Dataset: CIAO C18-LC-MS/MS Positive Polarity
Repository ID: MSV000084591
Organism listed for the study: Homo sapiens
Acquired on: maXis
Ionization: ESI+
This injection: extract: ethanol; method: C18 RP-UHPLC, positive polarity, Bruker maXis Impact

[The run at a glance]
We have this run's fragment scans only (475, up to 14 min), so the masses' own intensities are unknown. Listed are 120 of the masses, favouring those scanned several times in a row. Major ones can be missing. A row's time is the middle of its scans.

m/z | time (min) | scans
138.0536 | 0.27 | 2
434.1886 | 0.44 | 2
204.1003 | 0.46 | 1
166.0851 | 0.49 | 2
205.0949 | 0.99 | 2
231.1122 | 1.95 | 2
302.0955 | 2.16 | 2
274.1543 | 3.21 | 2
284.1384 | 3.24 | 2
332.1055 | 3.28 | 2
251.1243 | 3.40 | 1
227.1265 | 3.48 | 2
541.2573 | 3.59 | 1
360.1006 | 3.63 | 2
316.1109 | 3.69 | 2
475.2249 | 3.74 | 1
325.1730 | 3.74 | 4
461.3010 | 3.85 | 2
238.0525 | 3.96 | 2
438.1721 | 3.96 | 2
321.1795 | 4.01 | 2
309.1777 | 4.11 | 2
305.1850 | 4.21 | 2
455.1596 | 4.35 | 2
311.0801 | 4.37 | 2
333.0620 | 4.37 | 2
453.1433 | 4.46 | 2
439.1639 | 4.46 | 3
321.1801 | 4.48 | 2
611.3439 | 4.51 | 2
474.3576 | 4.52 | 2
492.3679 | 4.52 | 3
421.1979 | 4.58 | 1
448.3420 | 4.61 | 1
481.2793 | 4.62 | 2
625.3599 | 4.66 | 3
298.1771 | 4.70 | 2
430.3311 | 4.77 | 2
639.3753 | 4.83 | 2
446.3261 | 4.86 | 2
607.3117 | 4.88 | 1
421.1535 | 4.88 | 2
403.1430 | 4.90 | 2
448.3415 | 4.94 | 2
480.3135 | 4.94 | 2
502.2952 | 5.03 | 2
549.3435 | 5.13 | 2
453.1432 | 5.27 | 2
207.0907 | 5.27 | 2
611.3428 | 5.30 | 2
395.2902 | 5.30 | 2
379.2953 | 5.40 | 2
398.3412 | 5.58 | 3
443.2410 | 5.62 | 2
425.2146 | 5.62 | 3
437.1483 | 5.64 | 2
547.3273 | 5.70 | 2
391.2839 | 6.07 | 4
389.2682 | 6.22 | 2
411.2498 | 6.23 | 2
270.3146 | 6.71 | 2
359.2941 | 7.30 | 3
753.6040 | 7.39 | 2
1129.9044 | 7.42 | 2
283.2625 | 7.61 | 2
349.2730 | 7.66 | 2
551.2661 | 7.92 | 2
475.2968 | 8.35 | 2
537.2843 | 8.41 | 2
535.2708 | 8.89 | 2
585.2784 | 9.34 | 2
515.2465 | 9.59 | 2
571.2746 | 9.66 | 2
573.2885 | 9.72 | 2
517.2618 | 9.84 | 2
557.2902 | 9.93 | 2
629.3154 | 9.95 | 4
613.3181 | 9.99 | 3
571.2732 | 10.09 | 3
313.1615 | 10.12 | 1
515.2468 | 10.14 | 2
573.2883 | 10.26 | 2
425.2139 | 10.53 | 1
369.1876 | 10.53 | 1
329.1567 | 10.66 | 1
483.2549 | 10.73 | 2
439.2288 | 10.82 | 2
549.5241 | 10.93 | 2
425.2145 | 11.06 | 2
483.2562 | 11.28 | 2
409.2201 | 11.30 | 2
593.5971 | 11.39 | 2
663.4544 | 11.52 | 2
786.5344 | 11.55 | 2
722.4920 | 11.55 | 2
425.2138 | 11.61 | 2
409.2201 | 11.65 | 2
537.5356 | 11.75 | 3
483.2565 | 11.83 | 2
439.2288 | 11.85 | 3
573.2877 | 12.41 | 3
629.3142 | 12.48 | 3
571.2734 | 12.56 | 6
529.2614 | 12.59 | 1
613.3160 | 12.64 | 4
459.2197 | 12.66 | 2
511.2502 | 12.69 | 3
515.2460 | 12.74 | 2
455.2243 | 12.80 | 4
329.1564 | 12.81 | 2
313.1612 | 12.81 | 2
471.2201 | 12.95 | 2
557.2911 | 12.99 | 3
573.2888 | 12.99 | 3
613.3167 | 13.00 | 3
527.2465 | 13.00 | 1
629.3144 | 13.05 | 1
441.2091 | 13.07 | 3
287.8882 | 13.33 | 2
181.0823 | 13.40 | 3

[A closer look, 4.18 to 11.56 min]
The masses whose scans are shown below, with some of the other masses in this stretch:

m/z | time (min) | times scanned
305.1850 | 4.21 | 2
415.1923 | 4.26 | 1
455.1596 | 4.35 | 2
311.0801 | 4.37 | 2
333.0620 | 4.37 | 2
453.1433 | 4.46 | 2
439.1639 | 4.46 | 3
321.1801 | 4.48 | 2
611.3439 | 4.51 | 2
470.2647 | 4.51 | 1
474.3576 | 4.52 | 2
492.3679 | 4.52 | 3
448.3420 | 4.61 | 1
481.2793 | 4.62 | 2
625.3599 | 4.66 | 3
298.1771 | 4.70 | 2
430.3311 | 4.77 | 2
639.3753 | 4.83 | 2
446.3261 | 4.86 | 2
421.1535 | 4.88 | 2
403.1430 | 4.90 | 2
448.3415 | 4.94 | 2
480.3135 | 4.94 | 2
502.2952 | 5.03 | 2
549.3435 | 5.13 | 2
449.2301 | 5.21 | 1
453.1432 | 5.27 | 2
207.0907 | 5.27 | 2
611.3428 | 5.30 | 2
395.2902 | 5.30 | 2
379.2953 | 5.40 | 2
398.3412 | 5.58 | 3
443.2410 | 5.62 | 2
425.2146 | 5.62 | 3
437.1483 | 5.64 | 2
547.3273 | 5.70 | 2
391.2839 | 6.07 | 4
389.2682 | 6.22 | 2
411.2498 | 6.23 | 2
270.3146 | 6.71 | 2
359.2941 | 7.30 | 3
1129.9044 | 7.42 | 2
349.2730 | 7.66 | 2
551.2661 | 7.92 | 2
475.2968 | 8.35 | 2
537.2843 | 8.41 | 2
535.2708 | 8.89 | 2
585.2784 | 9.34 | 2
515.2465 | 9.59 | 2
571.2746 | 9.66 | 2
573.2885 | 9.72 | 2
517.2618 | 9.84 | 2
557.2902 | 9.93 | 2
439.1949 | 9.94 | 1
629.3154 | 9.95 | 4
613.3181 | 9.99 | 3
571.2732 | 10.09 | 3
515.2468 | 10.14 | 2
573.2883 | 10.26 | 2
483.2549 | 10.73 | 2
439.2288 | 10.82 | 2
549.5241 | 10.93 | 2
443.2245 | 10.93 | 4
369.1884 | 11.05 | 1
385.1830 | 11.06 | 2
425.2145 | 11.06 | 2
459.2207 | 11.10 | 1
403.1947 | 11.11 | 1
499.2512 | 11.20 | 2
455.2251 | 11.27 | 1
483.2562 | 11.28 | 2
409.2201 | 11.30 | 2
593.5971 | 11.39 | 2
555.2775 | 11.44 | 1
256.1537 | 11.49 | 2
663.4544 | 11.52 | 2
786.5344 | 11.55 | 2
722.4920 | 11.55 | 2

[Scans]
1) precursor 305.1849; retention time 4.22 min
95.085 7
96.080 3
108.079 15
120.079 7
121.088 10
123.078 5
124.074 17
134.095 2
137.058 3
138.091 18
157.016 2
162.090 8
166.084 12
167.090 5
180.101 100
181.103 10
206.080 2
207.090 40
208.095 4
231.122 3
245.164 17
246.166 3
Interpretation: Composition C17H25N2O3+; not identified further.

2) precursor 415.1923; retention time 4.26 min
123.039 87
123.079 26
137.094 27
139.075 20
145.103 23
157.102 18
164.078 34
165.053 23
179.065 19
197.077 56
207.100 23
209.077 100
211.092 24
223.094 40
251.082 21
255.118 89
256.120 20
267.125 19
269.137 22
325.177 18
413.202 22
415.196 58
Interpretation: Fragments with one fitting formula: 139.075 C8H11O2+.

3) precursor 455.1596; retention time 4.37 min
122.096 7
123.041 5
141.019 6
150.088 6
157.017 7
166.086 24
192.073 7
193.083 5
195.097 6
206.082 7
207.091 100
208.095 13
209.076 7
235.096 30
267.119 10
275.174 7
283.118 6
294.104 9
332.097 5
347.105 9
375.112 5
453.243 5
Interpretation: Ion C22H24ClN6O3+, likely [M+H]+ of C22H23ClN6O3; structure open. Estimated probability 0.78. Class: Azoles. A better scan would help confirm this.
Chance of each structure for C22H23ClN6O3 [M+H]+:
  CC(O)CC(O)c1nc(Cl)c(CO)n1Cc1ccc(-c2ccccc2-c2nn[nH]n2)cc1 (in silico): 0.12
  something else: 0.88
Peak formulas, by exact mass:
  122.096 C8H12N+
  166.086 C9H12NO2+
  207.091 C13H16Cl+
  235.096 C14H11N4+

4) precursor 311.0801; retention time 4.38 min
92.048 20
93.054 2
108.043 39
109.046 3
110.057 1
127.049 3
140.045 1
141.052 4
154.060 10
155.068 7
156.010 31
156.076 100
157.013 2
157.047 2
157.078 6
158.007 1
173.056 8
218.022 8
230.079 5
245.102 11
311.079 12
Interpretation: [M+H]+ of C12H14N4O4S, probably Sulfadimethoxine, COc1cc(NS(=O)(=O)c2ccc(N)cc2)nc(OC)n1. Estimated probability 0.79. Class: Benzene and substituted derivatives.
Chance of each structure for C12H14N4O4S [M+H]+:
  Sulfadimethoxine, COc1cc(NS(=O)(=O)c2ccc(N)cc2)nc(OC)n1: 0.79
  sulphamoprine, COc1cc(OC)nc(NS(=O)(=O)c2ccc(N)cc2)n1: 0.09
  Sulfadoxine, COc1ncnc(NS(=O)(=O)c2ccc(N)cc2)c1OC: 0.05
  something else: 0.07
Peak formulas, by exact mass:
  92.048 C6H6N+ (piece *c1ccc(N)cc1)
  108.043 C6H6NO+
  154.060 C6H8N3O2+ (piece *Nc1cc(OC)nc(OC)n1)
  156.010 C6H6NO2S+ (piece *S(=O)(=O)c1ccc(N)cc1)
  156.076 C6H10N3O2+ (piece *Nc1cc(OC)nc(OC)n1)
  218.022 C6H8N3O4S+ (piece *S(=O)(=O)Nc1cc(OC)nc(OC)n1)
  245.102 C12H13N4O2+ loss of H2O2S
  311.079 precursor

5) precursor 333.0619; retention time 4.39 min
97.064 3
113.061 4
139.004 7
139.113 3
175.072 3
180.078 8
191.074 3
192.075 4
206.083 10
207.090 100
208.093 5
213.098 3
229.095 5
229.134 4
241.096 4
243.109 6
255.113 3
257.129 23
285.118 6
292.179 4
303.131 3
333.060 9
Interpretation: Comes out with scan 4, and the two masses fit one molecule, C12H14N4O4S, as [M+H]+ there and [M+Na]+ here. The ion is then C12H14N4NaO4S+.

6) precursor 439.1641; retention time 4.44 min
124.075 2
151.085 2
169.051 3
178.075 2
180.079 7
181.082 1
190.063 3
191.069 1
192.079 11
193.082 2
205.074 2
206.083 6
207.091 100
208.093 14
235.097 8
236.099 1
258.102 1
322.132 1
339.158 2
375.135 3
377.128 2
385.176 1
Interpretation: Tentatively CC(O)CCc1nc(Cl)c(CO)n1Cc1ccc(-c2ccccc2-c2nn[nH]n2)cc1 or a related isomer (C22H23ClN6O2, [M+H]+). Estimated probability 0.52.
Chance of each structure for C22H23ClN6O2 [M+H]+:
  CC(O)CCc1nc(Cl)c(CO)n1Cc1ccc(-c2ccccc2-c2nn[nH]n2)cc1: 0.41
  CCCC(O)c1nc(Cl)c(CO)n1Cc1ccc(-c2ccccc2-c2nn[nH]n2)cc1: 0.06
  something else: 0.53
Peak formulas, by exact mass:
  180.079 C13H10N+
  192.079 C14H10N+
  207.091 C14H11N2+
  235.097 C14H11N4+

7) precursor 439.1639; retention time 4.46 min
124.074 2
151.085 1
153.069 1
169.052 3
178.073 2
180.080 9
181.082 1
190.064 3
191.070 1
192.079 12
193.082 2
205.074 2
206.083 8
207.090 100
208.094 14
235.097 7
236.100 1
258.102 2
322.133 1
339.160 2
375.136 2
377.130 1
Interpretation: Tentatively CC(O)CCc1nc(Cl)c(CO)n1Cc1ccc(-c2ccccc2-c2nn[nH]n2)cc1 or a related isomer (C22H23ClN6O2, [M+H]+). Estimated probability 0.52.
Chance of each structure for C22H23ClN6O2 [M+H]+:
  CC(O)CCc1nc(Cl)c(CO)n1Cc1ccc(-c2ccccc2-c2nn[nH]n2)cc1: 0.41
  CCCC(O)c1nc(Cl)c(CO)n1Cc1ccc(-c2ccccc2-c2nn[nH]n2)cc1: 0.06
  something else: 0.53
Peak formulas, by exact mass:
  180.080 C13H10N+
  192.079 C14H10N+
  207.090 C14H11N2+
  235.097 C14H11N4+

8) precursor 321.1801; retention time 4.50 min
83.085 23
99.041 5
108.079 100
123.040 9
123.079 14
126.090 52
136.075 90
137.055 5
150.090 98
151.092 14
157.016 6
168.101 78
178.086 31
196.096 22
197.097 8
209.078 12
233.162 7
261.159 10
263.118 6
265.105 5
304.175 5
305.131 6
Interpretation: Ion C17H25N2O4+, likely [M+H]+ of C17H24N2O4; structure open. Estimated probability 0.88.
Peak formulas, by exact mass:
  83.085 C6H11+
  108.079 C7H10N+
  126.090 C7H12NO+
  136.075 C8H10NO+
  150.090 C9H12NO+
  168.101 C9H14NO2+
  178.086 C10H12NO2+
  196.096 C10H14NO3+

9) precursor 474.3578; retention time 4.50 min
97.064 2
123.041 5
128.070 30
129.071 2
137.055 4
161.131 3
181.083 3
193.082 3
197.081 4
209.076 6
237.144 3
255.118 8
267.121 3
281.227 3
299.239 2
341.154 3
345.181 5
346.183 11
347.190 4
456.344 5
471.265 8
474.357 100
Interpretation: Neutral losses: H2O to 456.344. Fragments with one fitting formula: 161.131 C12H17+, 128.070 C6H10NO2+, 97.064 C6H9O+.

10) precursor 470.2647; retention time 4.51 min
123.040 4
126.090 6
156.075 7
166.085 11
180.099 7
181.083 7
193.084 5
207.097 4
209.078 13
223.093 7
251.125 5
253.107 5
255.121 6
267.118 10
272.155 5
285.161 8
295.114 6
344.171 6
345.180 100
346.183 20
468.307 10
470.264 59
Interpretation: Fragments with one fitting formula: 166.085 C9H12NO2+, 126.090 C7H12NO+.

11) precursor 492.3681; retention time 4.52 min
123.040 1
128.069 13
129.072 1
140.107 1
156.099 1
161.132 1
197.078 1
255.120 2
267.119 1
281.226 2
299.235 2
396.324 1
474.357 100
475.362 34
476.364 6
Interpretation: Ion formula probably C29H50NO5+. A better scan would help confirm this.

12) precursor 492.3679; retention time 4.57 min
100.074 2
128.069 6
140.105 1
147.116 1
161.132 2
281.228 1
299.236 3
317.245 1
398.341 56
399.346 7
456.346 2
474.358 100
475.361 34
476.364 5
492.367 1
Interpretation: Ion formula probably C29H50NO5+. A better scan would help confirm this.

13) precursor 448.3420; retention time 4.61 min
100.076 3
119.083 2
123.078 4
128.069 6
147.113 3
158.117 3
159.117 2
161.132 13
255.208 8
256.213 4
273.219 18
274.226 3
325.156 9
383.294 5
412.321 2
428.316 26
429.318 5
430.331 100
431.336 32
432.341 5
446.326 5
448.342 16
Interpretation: Composition C27H46NO4+; not identified further. A better scan would help confirm this.

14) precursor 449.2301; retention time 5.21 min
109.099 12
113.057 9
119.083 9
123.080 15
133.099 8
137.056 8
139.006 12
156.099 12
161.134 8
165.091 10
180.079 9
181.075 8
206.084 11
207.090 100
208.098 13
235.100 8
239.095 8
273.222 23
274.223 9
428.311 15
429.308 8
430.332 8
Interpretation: No annotation.

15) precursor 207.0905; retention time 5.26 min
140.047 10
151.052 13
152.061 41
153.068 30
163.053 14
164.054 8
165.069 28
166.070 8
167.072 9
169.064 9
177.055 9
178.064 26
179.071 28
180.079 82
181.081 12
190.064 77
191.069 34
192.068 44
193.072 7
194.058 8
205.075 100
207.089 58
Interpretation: Composition C14H11N2+; not identified further. Possibly formed in the source. Estimated probability 1.00.
Peak formulas, by exact mass:
  151.052 C12H7+ loss of C2H4N2
  152.061 C12H8+•
  153.068 C12H9+ loss of C2H2N2
  163.053 C13H7+ loss of CH4N2
  165.069 C13H9+ loss of CH2N2
  178.064 C13H8N+ loss of CH3N
  179.071 C13H9N+•
  180.079 C13H10N+ loss of HCN
  190.064 C14H8N+ loss of NH3
  192.068 C13H8N2+•
  207.089 precursor

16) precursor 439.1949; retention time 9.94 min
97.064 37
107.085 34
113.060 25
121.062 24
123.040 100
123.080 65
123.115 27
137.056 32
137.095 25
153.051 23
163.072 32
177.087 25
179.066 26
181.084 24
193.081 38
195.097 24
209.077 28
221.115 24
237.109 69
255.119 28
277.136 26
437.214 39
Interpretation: Fragments with one fitting formula: 137.095 C9H13O+, 123.115 C9H15+, 107.085 C8H11+, 97.064 C6H9O+.

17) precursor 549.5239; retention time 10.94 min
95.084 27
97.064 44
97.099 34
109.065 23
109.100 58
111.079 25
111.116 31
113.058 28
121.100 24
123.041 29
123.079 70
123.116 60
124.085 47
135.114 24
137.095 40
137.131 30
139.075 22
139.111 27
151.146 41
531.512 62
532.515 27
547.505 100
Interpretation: Fragments with one fitting formula: 139.111 C9H15O+, 139.075 C8H11O2+, 137.131 C10H17+, 137.095 C9H13O+, 123.116 C9H15+, 121.100 C9H13+, 111.116 C8H15+, 109.100 C8H13+, 97.064 C6H9O+, 95.084 C7H11+.

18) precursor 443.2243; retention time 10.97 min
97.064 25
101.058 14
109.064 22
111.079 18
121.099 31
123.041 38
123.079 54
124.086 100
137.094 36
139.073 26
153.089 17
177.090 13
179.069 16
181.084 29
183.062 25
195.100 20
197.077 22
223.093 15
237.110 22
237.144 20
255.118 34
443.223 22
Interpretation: Ion formula probably C20H36NaO9+. A better scan would help confirm this. Estimated probability 0.68.
Peak formulas, by exact mass:
  97.064 C6H9O+
  101.058 C5H9O2+
  109.064 C7H9O+
  111.079 C7H11O+
  137.094 C9H13O+
  139.073 C8H11O2+
  153.089 C9H13O2+
  177.090 C11H13O2+
  179.069 C10H11O3+
  183.062 C7H12NaO4+
  237.144 C12H22NaO3+
  443.223 precursor

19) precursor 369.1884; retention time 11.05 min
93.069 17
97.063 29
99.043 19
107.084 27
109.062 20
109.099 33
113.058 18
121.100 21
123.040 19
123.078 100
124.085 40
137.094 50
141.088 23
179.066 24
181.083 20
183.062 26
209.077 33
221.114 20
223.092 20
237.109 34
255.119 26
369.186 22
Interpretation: Ion formula probably C17H30NaO7+. Another ion of the same compound would help confirm this. Estimated probability 0.63.
Peak formulas, by exact mass:
  93.069 C7H9+
  97.063 C6H9O+
  99.043 C5H7O2+
  107.084 C8H11+
  109.062 C5H10NaO+
  113.058 C6H9O2+
  121.100 C9H13+
  137.094 C9H13O+
  141.088 C6H14NaO2+
  179.066 C8H12NaO3+
  183.062 C7H12NaO4+
  369.186 precursor

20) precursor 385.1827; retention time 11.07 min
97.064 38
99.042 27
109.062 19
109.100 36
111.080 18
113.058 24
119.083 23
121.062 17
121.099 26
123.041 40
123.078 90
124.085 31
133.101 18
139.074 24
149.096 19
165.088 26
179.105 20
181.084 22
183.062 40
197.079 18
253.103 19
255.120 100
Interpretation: Fragments with one fitting formula: 133.101 C10H13+, 111.080 C7H11O+, 97.064 C6H9O+.

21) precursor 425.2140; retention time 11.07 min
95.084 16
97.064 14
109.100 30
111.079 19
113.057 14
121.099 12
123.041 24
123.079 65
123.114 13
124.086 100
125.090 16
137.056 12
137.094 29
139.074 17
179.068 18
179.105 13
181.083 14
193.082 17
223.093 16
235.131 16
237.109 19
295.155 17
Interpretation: Ion C20H34NaO8+, likely [M+Na]+ of C20H34O8; structure open. A better scan would help confirm this. Estimated probability 0.82.
Peak formulas, by exact mass:
  95.084 C7H11+
  97.064 C6H9O+
  109.100 C8H13+
  111.079 C7H11O+
  113.057 C4H10NaO2+
  137.094 C9H13O+
  139.074 C8H11O2+
  179.068 C10H11O3+
  179.105 C11H15O2+
  193.082 C9H14NaO3+
  235.131 C14H19O3+

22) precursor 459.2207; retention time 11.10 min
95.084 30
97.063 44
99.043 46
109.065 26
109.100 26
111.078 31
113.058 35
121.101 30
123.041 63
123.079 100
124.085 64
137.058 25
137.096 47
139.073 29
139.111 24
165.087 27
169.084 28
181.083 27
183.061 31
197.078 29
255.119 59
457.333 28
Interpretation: Fragments with one fitting formula: 124.085 C6H10N3+, 121.101 C9H13+, 109.100 C8H13+, 99.043 C5H7O2+.

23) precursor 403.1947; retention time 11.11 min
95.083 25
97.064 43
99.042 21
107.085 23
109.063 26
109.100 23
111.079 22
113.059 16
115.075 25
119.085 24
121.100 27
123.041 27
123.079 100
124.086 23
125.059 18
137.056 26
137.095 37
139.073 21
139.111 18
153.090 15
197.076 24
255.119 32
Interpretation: Fragments with one fitting formula: 153.090 C9H13O2+, 139.111 C9H15O+, 137.095 C9H13O+, 125.059 C7H9O2+, 124.086 C6H10N3+, 121.100 C9H13+, 113.059 C6H9O2+, 109.100 C8H13+, 107.085 C8H11+, 97.064 C6H9O+.

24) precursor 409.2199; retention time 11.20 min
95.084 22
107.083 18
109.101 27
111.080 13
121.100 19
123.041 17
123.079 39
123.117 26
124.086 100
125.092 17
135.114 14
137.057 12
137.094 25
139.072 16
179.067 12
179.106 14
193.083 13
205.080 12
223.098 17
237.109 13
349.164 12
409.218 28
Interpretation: Fragments with one fitting formula: 124.086 C6H10N3+, 121.100 C9H13+, 111.080 C7H11O+, 109.101 C8H13+.

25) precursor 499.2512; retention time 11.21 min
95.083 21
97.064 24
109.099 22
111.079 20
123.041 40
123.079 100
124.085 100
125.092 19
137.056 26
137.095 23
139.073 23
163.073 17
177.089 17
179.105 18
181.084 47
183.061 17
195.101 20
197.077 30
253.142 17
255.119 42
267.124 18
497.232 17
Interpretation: Ion formula probably C23H40NaO10+. Estimated probability 0.56.
Peak formulas, by exact mass:
  97.064 C6H9O+
  109.099 C8H13+
  111.079 C7H11O+
  125.092 C6H14NaO+
  137.095 C9H13O+
  177.089 C11H13O2+
  179.105 C11H15O2+
  183.061 C7H12NaO4+
  253.142 C14H21O4+

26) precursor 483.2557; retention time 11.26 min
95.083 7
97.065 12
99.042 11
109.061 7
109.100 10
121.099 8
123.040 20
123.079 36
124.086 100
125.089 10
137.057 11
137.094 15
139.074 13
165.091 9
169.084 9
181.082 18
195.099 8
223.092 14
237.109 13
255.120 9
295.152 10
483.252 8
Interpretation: Fragments with one fitting formula: 124.086 C6H10N3+.

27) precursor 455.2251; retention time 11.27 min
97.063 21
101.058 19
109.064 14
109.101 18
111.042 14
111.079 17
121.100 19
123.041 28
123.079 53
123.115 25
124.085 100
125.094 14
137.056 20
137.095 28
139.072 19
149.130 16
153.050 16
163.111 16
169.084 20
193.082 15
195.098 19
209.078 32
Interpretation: Fragments with one fitting formula: 163.111 C11H15O+, 137.095 C9H13O+, 121.100 C9H13+, 109.064 C7H9O+.

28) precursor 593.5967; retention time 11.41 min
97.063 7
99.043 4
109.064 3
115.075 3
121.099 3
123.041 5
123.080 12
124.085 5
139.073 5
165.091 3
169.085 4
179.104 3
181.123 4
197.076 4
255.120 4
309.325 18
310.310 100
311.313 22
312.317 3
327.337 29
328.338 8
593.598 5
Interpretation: Composition C38H77N2O2+; not identified further. A better scan would help confirm this.

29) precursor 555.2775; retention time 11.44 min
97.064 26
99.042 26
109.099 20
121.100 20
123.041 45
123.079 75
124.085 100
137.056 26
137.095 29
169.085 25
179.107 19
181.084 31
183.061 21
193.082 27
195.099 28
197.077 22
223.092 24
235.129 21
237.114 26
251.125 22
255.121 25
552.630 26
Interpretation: Fragments with one fitting formula: 169.085 C9H13O3+, 137.095 C9H13O+, 121.100 C9H13+, 97.064 C6H9O+.

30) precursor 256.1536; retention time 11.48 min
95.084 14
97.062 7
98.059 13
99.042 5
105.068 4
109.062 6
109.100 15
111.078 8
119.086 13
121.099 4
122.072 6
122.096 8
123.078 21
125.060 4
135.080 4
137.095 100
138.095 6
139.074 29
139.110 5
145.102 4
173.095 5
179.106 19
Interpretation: Ranked ion formulas (unconfirmed): C13H22NO4+ 0.86. The first would be C13H21NO4 as [M+H]+. Under C13H22NO4+: assigned product ions: 173.095 C12H13O+, 139.110 C9H15O+, 139.074 C8H11O2+, 137.095 C9H13O+, 122.096 C8H12N+, 109.100 C8H13+, 98.059 C5H8NO+, 95.084 C7H11+.

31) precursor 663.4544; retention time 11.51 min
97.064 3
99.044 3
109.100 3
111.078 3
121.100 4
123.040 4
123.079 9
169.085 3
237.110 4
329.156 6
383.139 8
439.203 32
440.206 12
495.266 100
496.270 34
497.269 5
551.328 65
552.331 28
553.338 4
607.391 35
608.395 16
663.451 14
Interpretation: Composition C42H64O4P+; not identified further.

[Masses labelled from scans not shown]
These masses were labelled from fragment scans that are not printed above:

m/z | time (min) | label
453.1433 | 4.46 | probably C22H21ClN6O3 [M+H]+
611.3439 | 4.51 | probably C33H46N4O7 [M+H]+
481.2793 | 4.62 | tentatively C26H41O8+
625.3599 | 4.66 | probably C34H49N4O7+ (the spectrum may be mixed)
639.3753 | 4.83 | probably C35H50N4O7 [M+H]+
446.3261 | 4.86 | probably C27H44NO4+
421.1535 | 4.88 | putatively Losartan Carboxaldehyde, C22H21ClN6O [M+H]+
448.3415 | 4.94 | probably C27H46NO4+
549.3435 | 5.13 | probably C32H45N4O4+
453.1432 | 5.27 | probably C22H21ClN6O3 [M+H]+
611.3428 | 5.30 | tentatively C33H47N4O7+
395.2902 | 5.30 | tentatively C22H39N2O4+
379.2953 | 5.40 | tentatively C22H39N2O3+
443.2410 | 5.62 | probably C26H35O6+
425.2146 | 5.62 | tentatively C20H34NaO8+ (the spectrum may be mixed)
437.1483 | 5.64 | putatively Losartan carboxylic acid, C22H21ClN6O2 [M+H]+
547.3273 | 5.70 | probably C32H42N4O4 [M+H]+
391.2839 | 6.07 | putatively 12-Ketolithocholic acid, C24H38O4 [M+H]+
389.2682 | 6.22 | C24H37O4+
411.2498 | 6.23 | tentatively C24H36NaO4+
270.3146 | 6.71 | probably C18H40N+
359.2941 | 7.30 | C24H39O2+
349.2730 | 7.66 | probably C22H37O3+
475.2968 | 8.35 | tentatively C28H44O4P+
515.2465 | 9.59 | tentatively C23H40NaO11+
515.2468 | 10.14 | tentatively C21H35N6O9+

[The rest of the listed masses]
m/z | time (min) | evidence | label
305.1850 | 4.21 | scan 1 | probably C17H25N2O3+
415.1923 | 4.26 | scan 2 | unknown
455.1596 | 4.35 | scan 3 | probably C22H23ClN6O3 [M+H]+
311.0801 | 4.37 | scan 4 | likely Sulfadimethoxine, C12H14N4O4S [M+H]+, often an added standard
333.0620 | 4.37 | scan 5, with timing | probably [M+Na]+ of the molecule that gives 311.0801 (likely Sulfadimethoxine), often an added standard
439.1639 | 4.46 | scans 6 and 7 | tentatively CC(O)CCc1nc(Cl)c(CO)n1Cc1ccc(-c2ccccc2-c2nn[nH]n2)cc1 or an isomer, C22H23ClN6O2 [M+H]+
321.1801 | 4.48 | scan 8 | probably C17H24N2O4 [M+H]+
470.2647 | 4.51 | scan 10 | unknown
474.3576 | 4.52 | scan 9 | unknown
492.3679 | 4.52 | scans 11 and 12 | tentatively C29H50NO5+
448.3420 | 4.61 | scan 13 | probably C27H46NO4+
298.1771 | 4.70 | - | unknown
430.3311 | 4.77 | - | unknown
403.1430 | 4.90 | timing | probably [M+H-H2O]+ of the molecule that gives 421.1535 (putatively Losartan Carboxaldehyde)
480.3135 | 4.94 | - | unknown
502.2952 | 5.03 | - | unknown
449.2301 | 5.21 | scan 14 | unknown
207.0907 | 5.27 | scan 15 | C14H11N2+
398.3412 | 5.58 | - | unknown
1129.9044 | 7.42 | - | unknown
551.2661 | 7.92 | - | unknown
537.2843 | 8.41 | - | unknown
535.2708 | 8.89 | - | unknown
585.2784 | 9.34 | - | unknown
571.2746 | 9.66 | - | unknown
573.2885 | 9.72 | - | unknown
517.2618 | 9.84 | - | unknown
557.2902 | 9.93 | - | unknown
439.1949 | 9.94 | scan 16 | unknown
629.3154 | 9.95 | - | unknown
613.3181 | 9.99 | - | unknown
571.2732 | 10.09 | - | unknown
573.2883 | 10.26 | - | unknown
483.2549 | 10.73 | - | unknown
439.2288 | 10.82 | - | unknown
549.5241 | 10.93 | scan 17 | unknown
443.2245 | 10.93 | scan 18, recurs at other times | tentatively C20H36NaO9+ (perhaps background, or a peak's tail)
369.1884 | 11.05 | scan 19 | tentatively C17H30NaO7+
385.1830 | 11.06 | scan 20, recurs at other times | unknown (perhaps background, or a peak's tail)
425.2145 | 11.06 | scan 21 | probably C20H34O8 [M+Na]+
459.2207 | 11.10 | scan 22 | unknown
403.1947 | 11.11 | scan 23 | unknown
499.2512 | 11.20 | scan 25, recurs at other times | tentatively C23H40NaO10+ (perhaps background, or a peak's tail)
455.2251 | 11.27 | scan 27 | unknown
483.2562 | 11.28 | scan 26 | unknown
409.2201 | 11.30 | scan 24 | unknown
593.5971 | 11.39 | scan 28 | probably C38H77N2O2+
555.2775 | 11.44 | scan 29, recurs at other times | unknown (perhaps background, or a peak's tail)
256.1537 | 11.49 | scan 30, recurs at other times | unknown (perhaps background, or a peak's tail)
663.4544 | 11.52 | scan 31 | probably C42H64O4P+
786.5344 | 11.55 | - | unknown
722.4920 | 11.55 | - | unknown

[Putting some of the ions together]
- At 4.37 min, 2 masses probably come from one molecule, likely Sulfadimethoxine (C12H14N4O4S), often an added standard: 311.0801 [M+H]+ and 333.0620 [M+Na]+.
- At 4.88 min, 2 masses probably come from one molecule, putatively Losartan Carboxaldehyde (C22H21ClN6O): 421.1535 [M+H]+ and 403.1430 [M+H-H2O]+.